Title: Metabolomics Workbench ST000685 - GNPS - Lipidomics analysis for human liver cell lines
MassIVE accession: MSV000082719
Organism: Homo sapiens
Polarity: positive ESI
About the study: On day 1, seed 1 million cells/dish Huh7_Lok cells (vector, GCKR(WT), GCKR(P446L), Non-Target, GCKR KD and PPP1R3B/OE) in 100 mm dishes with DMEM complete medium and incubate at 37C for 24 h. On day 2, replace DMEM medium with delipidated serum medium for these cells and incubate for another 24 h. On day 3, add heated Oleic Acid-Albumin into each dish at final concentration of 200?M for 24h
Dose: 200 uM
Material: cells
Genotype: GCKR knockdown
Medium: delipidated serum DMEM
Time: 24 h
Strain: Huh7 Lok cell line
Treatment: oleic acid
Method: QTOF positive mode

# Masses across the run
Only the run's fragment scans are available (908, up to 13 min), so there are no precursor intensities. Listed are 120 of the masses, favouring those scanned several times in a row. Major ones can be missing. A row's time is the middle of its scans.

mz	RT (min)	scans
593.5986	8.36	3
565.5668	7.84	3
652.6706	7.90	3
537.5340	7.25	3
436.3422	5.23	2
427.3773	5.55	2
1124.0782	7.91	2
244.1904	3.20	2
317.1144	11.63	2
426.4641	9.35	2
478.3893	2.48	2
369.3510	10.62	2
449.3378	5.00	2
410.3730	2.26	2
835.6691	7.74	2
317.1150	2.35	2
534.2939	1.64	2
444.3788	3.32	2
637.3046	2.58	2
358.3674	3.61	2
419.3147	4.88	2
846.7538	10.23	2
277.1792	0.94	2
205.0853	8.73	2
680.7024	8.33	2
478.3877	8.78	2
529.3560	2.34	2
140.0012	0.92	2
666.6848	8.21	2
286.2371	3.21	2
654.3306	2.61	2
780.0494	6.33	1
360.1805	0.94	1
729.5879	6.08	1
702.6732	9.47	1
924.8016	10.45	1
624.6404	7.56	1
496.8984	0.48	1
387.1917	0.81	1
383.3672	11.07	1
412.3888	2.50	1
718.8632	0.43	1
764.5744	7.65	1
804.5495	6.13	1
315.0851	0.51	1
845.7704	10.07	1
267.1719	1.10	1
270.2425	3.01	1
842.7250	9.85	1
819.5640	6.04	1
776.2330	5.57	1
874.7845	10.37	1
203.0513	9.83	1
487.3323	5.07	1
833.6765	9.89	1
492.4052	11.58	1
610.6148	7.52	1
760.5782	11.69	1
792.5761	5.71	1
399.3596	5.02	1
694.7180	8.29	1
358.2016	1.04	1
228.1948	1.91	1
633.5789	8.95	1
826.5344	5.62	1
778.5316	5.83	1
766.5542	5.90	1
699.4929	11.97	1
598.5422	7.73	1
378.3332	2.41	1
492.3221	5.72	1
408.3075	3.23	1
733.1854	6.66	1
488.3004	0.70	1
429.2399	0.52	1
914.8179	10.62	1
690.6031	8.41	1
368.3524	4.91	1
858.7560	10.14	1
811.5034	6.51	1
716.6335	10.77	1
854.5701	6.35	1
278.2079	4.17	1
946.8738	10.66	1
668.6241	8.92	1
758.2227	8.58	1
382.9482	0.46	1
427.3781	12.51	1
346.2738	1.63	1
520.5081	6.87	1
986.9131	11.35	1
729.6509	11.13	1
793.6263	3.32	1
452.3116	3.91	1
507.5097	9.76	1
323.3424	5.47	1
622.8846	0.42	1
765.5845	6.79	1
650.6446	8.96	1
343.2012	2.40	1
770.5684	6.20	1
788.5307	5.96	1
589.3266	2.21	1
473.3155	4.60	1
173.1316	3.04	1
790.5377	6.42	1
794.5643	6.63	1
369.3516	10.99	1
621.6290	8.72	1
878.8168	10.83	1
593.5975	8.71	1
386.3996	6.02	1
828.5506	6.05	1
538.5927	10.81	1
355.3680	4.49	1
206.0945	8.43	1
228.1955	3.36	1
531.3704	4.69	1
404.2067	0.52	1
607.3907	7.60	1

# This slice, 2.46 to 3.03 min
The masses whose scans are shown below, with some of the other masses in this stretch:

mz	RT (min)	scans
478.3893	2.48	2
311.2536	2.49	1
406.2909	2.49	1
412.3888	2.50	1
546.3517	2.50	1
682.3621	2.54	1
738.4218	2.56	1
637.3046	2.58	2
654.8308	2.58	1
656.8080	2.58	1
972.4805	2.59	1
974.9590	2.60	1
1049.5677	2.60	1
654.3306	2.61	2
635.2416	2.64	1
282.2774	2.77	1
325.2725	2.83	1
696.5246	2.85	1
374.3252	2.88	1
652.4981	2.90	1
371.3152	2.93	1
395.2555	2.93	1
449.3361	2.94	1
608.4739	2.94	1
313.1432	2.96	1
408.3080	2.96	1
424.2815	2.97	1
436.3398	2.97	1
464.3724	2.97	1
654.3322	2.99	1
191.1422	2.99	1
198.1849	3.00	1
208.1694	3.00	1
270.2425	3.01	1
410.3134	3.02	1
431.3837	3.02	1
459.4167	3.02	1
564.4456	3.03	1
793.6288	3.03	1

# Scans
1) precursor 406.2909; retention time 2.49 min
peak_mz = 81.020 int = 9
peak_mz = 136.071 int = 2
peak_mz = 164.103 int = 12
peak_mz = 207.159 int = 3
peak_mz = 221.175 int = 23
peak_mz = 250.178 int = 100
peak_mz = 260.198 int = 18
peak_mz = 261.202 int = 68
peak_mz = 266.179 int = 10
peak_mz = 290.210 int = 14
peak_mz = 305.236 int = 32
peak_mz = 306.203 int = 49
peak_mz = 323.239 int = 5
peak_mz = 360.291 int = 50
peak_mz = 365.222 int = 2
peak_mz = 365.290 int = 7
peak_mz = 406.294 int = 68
Tentative composition C22H41NNaO4+. (p = 0.62).
Annotated peaks:
- 406.294 precursor
- 306.203 C16H29NNaO3+
- 305.236 C19H31NO2+•
- 290.210 C16H29NNaO2+
- 260.198 C15H27NNaO+
- 221.175 C11H25O4+

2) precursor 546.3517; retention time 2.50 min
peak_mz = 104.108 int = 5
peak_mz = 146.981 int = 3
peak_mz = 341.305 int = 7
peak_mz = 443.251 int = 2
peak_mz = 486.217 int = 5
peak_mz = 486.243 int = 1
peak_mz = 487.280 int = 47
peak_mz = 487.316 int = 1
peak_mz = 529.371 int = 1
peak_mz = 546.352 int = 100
Lipid LPC 18:0 (C26H54NO7P, [M+Na]+), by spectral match.
Annotated peaks:
- 546.352 precursor
- 487.280 C23H45NaO7P+ (loss of C3H9N)
- 443.251 C21H41NaO6P+
- 341.305 C21H41O3+
- 146.981 C2H5NaO4P+
- 104.108 C5H14NO+

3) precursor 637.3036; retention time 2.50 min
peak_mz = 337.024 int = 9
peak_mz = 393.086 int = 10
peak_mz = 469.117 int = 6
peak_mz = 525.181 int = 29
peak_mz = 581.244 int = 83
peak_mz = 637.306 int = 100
Tentative composition C33H51O8P2+. This ion alone may not settle the call. (p = 0.61).
Annotated peaks:
- 637.306 precursor
- 581.244 C29H43O8P2+ (loss of C4H8)
- 525.181 C25H35O8P2+
- 469.117 C21H27O8P2+
- 393.086 C15H23O8P2+

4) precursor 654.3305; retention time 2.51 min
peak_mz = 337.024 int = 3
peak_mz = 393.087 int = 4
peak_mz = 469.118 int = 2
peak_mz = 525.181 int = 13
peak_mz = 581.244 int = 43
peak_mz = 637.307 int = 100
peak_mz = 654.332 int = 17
Tentative composition C33H54NO8P2+. (p = 0.51).
Candidates for C33H50O8P2 [M+NH4]+, with the chance of each:
- CC(C)(C)c1ccc(OP2(=O)OCC3(CO2)COP(=O)(Oc2ccc(C(C)(C)C)cc2C(C)(C)C)OC3)c(C(C)(C)C)c1 38%
- not listed 62%
Annotated peaks:
- 654.332 precursor
- 637.307 C33H51O8P2+ (loss of NH3)
- 581.244 C29H43O8P2+ (loss of C4H11N)
- 525.181 C25H35O8P2+

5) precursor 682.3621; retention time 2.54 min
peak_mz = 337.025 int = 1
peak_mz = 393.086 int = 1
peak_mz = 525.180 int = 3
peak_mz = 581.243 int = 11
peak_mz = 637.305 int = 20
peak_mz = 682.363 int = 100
Mass differences fit C2H7N to 637.305. Formula candidates: C31H56NO15+ 0.33. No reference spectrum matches.

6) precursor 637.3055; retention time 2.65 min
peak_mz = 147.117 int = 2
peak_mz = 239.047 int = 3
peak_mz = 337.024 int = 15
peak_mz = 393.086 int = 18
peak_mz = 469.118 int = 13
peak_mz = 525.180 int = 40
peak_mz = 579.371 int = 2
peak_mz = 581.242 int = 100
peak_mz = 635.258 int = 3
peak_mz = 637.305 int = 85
Tentative composition C33H51O8P2+. This ion alone may not settle the call. (p = 0.75).
Annotated peaks:
- 637.305 precursor
- 581.242 C29H43O8P2+ (loss of C4H8)
- 525.180 C25H35O8P2+
- 469.118 C21H27O8P2+
- 393.086 C15H23O8P2+

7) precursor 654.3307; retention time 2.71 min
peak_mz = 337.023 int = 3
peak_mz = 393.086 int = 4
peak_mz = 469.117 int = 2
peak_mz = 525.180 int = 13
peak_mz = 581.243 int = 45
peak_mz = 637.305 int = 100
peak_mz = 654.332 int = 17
[M+NH4]+ of C33H50O8P2; best candidate, uncertain: CC(C)(C)c1ccc(OP2(=O)OCC3(CO2)COP(=O)(Oc2ccc(C(C)(C)C)cc2C(C)(C)C)OC3)c(C(C)(C)C)c1. (p = 0.63).
Candidates for C33H50O8P2 [M+NH4]+, with the chance of each:
- CC(C)(C)c1ccc(OP2(=O)OCC3(CO2)COP(=O)(Oc2ccc(C(C)(C)C)cc2C(C)(C)C)OC3)c(C(C)(C)C)c1 63%
- not listed 37%
Annotated peaks:
- 654.332 precursor
- 637.305 C33H51O8P2+ (loss of NH3)
- 581.243 C29H43O8P2+ (loss of C4H11N)
- 525.180 C25H35O8P2+

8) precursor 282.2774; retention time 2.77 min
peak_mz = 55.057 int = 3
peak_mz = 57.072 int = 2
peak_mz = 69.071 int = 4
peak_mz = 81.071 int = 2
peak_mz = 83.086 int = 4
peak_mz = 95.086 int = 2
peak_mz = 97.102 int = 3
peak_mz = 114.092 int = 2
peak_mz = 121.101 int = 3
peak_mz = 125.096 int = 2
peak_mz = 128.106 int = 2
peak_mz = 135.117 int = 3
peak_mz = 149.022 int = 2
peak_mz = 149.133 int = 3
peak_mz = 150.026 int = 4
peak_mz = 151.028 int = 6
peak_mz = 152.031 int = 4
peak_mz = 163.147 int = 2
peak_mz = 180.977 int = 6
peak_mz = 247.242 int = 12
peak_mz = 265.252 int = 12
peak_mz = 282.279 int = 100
Likely formula C18H35NO ([M+H]+, ion C18H36NO+). (p = 0.90). Likely class: Fatty Acyls.
Annotated peaks:
- 282.279 precursor
- 265.252 C18H33O+ (loss of NH3)
- 247.242 C18H31+ (loss of H2O + NH3)
- 149.133 C11H17+
- 135.117 C10H15+
- 128.106 C7H14NO+
- 125.096 C8H13O+
- 121.101 C9H13+
- 114.092 C6H12NO+
- 97.102 C7H13+
- 95.086 C7H11+
- 83.086 C6H11+
- 81.071 C6H9+

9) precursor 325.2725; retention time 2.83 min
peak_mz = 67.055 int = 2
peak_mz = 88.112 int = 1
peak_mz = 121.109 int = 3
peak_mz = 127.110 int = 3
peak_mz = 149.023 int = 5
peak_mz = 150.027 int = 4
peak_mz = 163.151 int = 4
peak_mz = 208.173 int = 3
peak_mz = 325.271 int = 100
Tentative composition C20H37O3+. This ion alone may not settle the call.

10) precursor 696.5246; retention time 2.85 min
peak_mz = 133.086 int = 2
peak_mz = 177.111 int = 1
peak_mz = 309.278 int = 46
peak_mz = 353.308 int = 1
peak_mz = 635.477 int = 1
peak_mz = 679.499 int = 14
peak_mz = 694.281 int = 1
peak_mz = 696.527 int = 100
Tentatively CCCCCCCCC=CCCCCCCCC(=O)OCCOCCOCCOCCOCCOCCOCCOCCOCCO or a related isomer (C36H70O11, [M+NH4]+). (p = 0.59).
Annotated peaks:
- 696.527 precursor
- 679.499 C36H71O11+ (loss of NH3)
- 309.278 C20H37O2+

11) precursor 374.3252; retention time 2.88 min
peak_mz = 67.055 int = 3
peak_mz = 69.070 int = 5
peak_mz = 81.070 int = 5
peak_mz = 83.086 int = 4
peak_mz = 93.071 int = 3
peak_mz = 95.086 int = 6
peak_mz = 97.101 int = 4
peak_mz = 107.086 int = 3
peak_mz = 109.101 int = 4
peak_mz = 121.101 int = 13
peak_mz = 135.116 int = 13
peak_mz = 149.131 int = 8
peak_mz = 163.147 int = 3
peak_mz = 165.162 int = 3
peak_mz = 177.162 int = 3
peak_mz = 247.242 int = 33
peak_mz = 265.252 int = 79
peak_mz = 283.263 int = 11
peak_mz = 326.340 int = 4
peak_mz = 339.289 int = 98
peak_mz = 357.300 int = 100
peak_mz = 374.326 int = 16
Lipid MG 18:1 (C21H40O4, [M+NH4]+); chains and positions are not fixed. (p = 0.91).
Annotated peaks:
- 374.326 precursor
- 357.300 C21H41O4+ (loss of NH3)
- 339.289 C21H39O3+ (loss of H2O + NH3)
- 283.263 C18H35O2+ (loss of C3H9NO2)
- 265.252 C18H33O+
- 247.242 C18H31+
- 149.131 C11H17+
- 135.116 C10H15+
- 121.101 C9H13+
- 95.086 C7H11+
- 81.070 C6H9+
- 69.070 C5H9+

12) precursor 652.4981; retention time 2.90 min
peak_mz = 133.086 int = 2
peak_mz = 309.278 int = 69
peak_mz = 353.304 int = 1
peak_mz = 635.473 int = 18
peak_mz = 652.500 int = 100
Likely formula C34H66O10 ([M+NH4]+, ion C34H70NO10+). (p = 0.99).
Candidates for C34H66O10 [M+NH4]+, with the chance of each:
- CCCCCCCCC=CCCCCCCCC(=O)OCCOCCOCCOCCOCCOCCOCCOCCO 46%
- not listed 54%
Annotated peaks:
- 652.500 precursor
- 635.473 C34H67O10+ (loss of NH3)
- 309.278 C20H37O2+

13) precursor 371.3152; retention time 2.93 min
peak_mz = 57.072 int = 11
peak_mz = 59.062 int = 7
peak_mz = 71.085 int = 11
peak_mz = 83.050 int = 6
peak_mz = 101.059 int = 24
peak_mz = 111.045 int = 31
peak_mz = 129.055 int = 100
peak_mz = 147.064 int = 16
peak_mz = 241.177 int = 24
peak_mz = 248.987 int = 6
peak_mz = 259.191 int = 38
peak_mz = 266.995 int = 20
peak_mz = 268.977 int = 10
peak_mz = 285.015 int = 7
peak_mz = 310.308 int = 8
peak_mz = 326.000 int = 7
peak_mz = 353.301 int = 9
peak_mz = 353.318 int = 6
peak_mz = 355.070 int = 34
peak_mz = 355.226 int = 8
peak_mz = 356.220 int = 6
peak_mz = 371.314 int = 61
Likely formula C22H42O4 ([M+H]+, ion C22H43O4+). (p = 0.95).
Annotated peaks:
- 371.314 precursor
- 259.191 C14H27O4+
- 147.064 C6H11O4+
- 129.055 C6H9O3+
- 111.045 C6H7O2+
- 101.059 C5H9O2+
- 83.050 C5H7O+
- 71.085 C5H11+

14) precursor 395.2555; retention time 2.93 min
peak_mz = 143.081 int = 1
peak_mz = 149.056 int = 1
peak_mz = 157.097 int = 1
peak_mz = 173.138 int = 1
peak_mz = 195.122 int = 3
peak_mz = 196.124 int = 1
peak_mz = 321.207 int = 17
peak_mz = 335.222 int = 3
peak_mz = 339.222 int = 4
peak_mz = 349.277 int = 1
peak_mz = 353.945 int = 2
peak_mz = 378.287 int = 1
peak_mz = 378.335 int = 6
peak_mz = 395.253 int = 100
Comes out with scan 11, and the two masses fit one molecule, C21H40O4, as [M+NH4]+ there and [M+K]+ here. So this ion is probably C21H40KO4+.

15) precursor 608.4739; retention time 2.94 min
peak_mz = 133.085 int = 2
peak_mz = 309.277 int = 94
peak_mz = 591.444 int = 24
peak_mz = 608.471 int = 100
Likely formula C32H62O9 ([M+NH4]+, ion C32H66NO9+). (p = 1.00).
Candidates for C32H62O9 [M+NH4]+, with the chance of each:
- CCCCCCCCC=CCCCCCCCC(=O)OCCOCCOCCOCCOCCOCCOCCO (in silico) 16%
- not listed 84%
Annotated peaks:
- 608.471 precursor
- 591.444 C32H63O9+ (loss of NH3)
- 309.277 C20H37O2+

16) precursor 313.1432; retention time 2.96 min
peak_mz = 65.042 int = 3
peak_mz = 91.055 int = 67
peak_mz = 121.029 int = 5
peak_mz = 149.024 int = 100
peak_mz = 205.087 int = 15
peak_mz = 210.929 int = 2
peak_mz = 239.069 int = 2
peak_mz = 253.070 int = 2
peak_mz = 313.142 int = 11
Tentatively Benzyl butyl phthalate, CCCCOC(=O)c1ccccc1C(=O)OCc1ccccc1 or a related isomer (C19H20O4, [M+H]+). (p = 0.51).
Annotated peaks:
- 313.142 precursor
- 205.087 C12H13O3+
- 149.024 C8H5O3+
- 121.029 C7H5O2+
- 91.055 C7H7+

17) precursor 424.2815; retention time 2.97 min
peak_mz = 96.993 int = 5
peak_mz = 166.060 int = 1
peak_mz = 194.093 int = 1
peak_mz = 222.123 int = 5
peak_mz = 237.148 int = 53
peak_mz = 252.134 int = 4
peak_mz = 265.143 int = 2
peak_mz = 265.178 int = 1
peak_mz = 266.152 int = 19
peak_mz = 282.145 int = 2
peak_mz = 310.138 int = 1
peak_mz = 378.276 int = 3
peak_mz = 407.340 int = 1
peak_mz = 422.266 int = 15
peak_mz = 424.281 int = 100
Formula candidates: C22H38N3O5+ 0.24. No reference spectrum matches.

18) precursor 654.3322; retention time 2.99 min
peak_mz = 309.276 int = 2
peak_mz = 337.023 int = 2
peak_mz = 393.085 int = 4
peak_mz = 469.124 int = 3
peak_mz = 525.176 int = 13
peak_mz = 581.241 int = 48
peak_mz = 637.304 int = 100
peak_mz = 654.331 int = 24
[M+NH4]+ of C33H50O8P2; best candidate, uncertain: CC(C)(C)c1ccc(OP2(=O)OCC3(CO2)COP(=O)(Oc2ccc(C(C)(C)C)cc2C(C)(C)C)OC3)c(C(C)(C)C)c1. (p = 0.63).
Candidates for C33H50O8P2 [M+NH4]+, with the chance of each:
- CC(C)(C)c1ccc(OP2(=O)OCC3(CO2)COP(=O)(Oc2ccc(C(C)(C)C)cc2C(C)(C)C)OC3)c(C(C)(C)C)c1 63%
- not listed 37%
Annotated peaks:
- 654.331 precursor
- 637.304 C33H51O8P2+ (loss of NH3)
- 581.241 C29H43O8P2+ (loss of C4H11N)
- 525.176 C25H35O8P2+

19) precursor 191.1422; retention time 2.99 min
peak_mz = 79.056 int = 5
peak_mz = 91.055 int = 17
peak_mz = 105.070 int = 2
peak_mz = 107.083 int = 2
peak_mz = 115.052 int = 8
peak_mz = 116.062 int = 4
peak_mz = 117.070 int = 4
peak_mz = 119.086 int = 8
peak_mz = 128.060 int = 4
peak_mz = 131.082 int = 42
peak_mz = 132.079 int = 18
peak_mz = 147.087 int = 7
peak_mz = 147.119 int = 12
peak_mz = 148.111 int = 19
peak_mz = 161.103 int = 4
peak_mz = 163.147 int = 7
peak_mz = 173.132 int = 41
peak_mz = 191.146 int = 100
Mass differences fit H2O to 173.132, CO to 163.147. By mass alone: 119.086 C9H11+, 117.070 C9H9+, 91.055 C7H7+. Formula: undetermined. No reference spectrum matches.

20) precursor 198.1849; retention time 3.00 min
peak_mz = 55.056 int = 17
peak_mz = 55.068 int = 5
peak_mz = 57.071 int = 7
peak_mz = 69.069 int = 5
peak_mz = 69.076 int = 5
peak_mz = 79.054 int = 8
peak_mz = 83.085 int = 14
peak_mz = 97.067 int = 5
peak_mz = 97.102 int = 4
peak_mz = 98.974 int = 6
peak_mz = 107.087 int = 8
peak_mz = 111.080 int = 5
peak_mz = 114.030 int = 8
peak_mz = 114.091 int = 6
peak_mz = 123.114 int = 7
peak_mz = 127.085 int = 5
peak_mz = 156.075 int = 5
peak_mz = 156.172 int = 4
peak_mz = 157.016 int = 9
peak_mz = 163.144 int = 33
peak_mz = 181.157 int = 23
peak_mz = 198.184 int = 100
The ion is C12H24NO+. This scan alone may not settle the call.

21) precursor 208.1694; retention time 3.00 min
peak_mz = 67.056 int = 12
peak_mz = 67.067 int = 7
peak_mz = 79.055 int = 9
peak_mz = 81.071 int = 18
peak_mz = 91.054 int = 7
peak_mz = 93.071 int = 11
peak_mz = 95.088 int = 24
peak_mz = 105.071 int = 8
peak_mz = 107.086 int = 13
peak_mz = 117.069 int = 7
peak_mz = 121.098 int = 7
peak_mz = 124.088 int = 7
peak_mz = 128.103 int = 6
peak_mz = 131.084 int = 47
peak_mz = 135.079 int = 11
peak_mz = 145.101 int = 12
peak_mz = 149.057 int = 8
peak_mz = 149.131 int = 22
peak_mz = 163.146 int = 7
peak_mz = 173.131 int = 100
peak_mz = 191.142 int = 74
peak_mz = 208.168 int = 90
The ion is C13H22NO+. (p = 0.99).
Annotated peaks:
- 208.168 precursor
- 191.142 C13H19O+ (loss of NH3)
- 173.131 C13H17+ (loss of H2O + NH3)
- 149.131 C11H17+ (loss of C2H5NO)
- 145.101 C11H13+
- 107.086 C8H11+
- 91.054 C7H7+
- 81.071 C6H9+
- 79.055 C6H7+

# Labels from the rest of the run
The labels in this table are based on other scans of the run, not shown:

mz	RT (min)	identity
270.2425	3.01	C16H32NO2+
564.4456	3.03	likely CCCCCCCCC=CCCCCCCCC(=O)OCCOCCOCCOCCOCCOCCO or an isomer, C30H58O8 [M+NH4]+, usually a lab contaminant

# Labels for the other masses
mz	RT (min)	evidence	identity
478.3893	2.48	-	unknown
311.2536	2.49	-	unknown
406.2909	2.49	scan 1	tentatively C22H41NNaO4+
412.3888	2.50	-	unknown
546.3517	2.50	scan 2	putatively LPC 18:0, C26H54NO7P [M+Na]+
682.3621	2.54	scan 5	unknown
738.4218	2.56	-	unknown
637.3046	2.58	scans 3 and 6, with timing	probably [M+H]+ of the molecule that gives 654.3306 (C33H50O8P2), usually a lab contaminant
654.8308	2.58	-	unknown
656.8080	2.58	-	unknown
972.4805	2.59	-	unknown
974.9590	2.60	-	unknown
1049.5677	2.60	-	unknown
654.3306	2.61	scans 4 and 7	tentatively CC(C)(C)c1ccc(OP2(=O)OCC3(CO2)COP(=O)(Oc2ccc(C(C)(C)C)cc2C(C)(C)C)OC3)c(C(C)(C)C)c1, C33H50O8P2 [M+NH4]+, usually a lab contaminant
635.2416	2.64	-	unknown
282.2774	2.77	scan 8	probably C18H35NO [M+H]+
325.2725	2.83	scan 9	tentatively C20H37O3+
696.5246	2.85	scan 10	tentatively CCCCCCCCC=CCCCCCCCC(=O)OCCOCCOCCOCCOCCOCCOCCOCCOCCO or an isomer, C36H70O11 [M+NH4]+, usually a lab contaminant
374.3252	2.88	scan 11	MG 18:1, C21H40O4 [M+NH4]+
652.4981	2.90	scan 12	probably C34H66O10 [M+NH4]+
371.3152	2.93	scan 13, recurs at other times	probably C22H42O4 [M+H]+ (perhaps background, or a peak's tail)
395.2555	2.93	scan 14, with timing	probably [M+K]+ of the molecule that gives 374.3252 (MG 18:1)
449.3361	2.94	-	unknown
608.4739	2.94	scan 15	probably C32H62O9 [M+NH4]+
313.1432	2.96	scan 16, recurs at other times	tentatively Benzyl butyl phthalate or an isomer, C19H20O4 [M+H]+, usually a lab contaminant (perhaps background, or a peak's tail)
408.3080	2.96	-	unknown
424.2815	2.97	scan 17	unknown
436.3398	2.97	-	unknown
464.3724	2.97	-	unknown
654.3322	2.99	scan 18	tentatively CC(C)(C)c1ccc(OP2(=O)OCC3(CO2)COP(=O)(Oc2ccc(C(C)(C)C)cc2C(C)(C)C)OC3)c(C(C)(C)C)c1, C33H50O8P2 [M+NH4]+, usually a lab contaminant
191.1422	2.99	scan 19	unknown
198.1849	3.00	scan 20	probably C12H24NO+
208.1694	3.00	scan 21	C13H22NO+
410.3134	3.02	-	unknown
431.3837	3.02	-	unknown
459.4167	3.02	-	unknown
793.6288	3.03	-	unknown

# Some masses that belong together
- At 2.61 min, 2 masses probably come from one molecule, tentatively CC(C)(C)c1ccc(OP2(=O)OCC3(CO2)COP(=O)(Oc2ccc(C(C)(C)C)cc2C(C)(C)C)OC3)c(C(C)(C)C)c1 (C33H50O8P2), usually a lab contaminant: 654.3306 [M+NH4]+ and 637.3046 [M+H]+.
- At 2.88 min, 2 masses probably come from one molecule, MG 18:1 (C21H40O4): 374.3252 [M+NH4]+ and 395.2555 [M+K]+.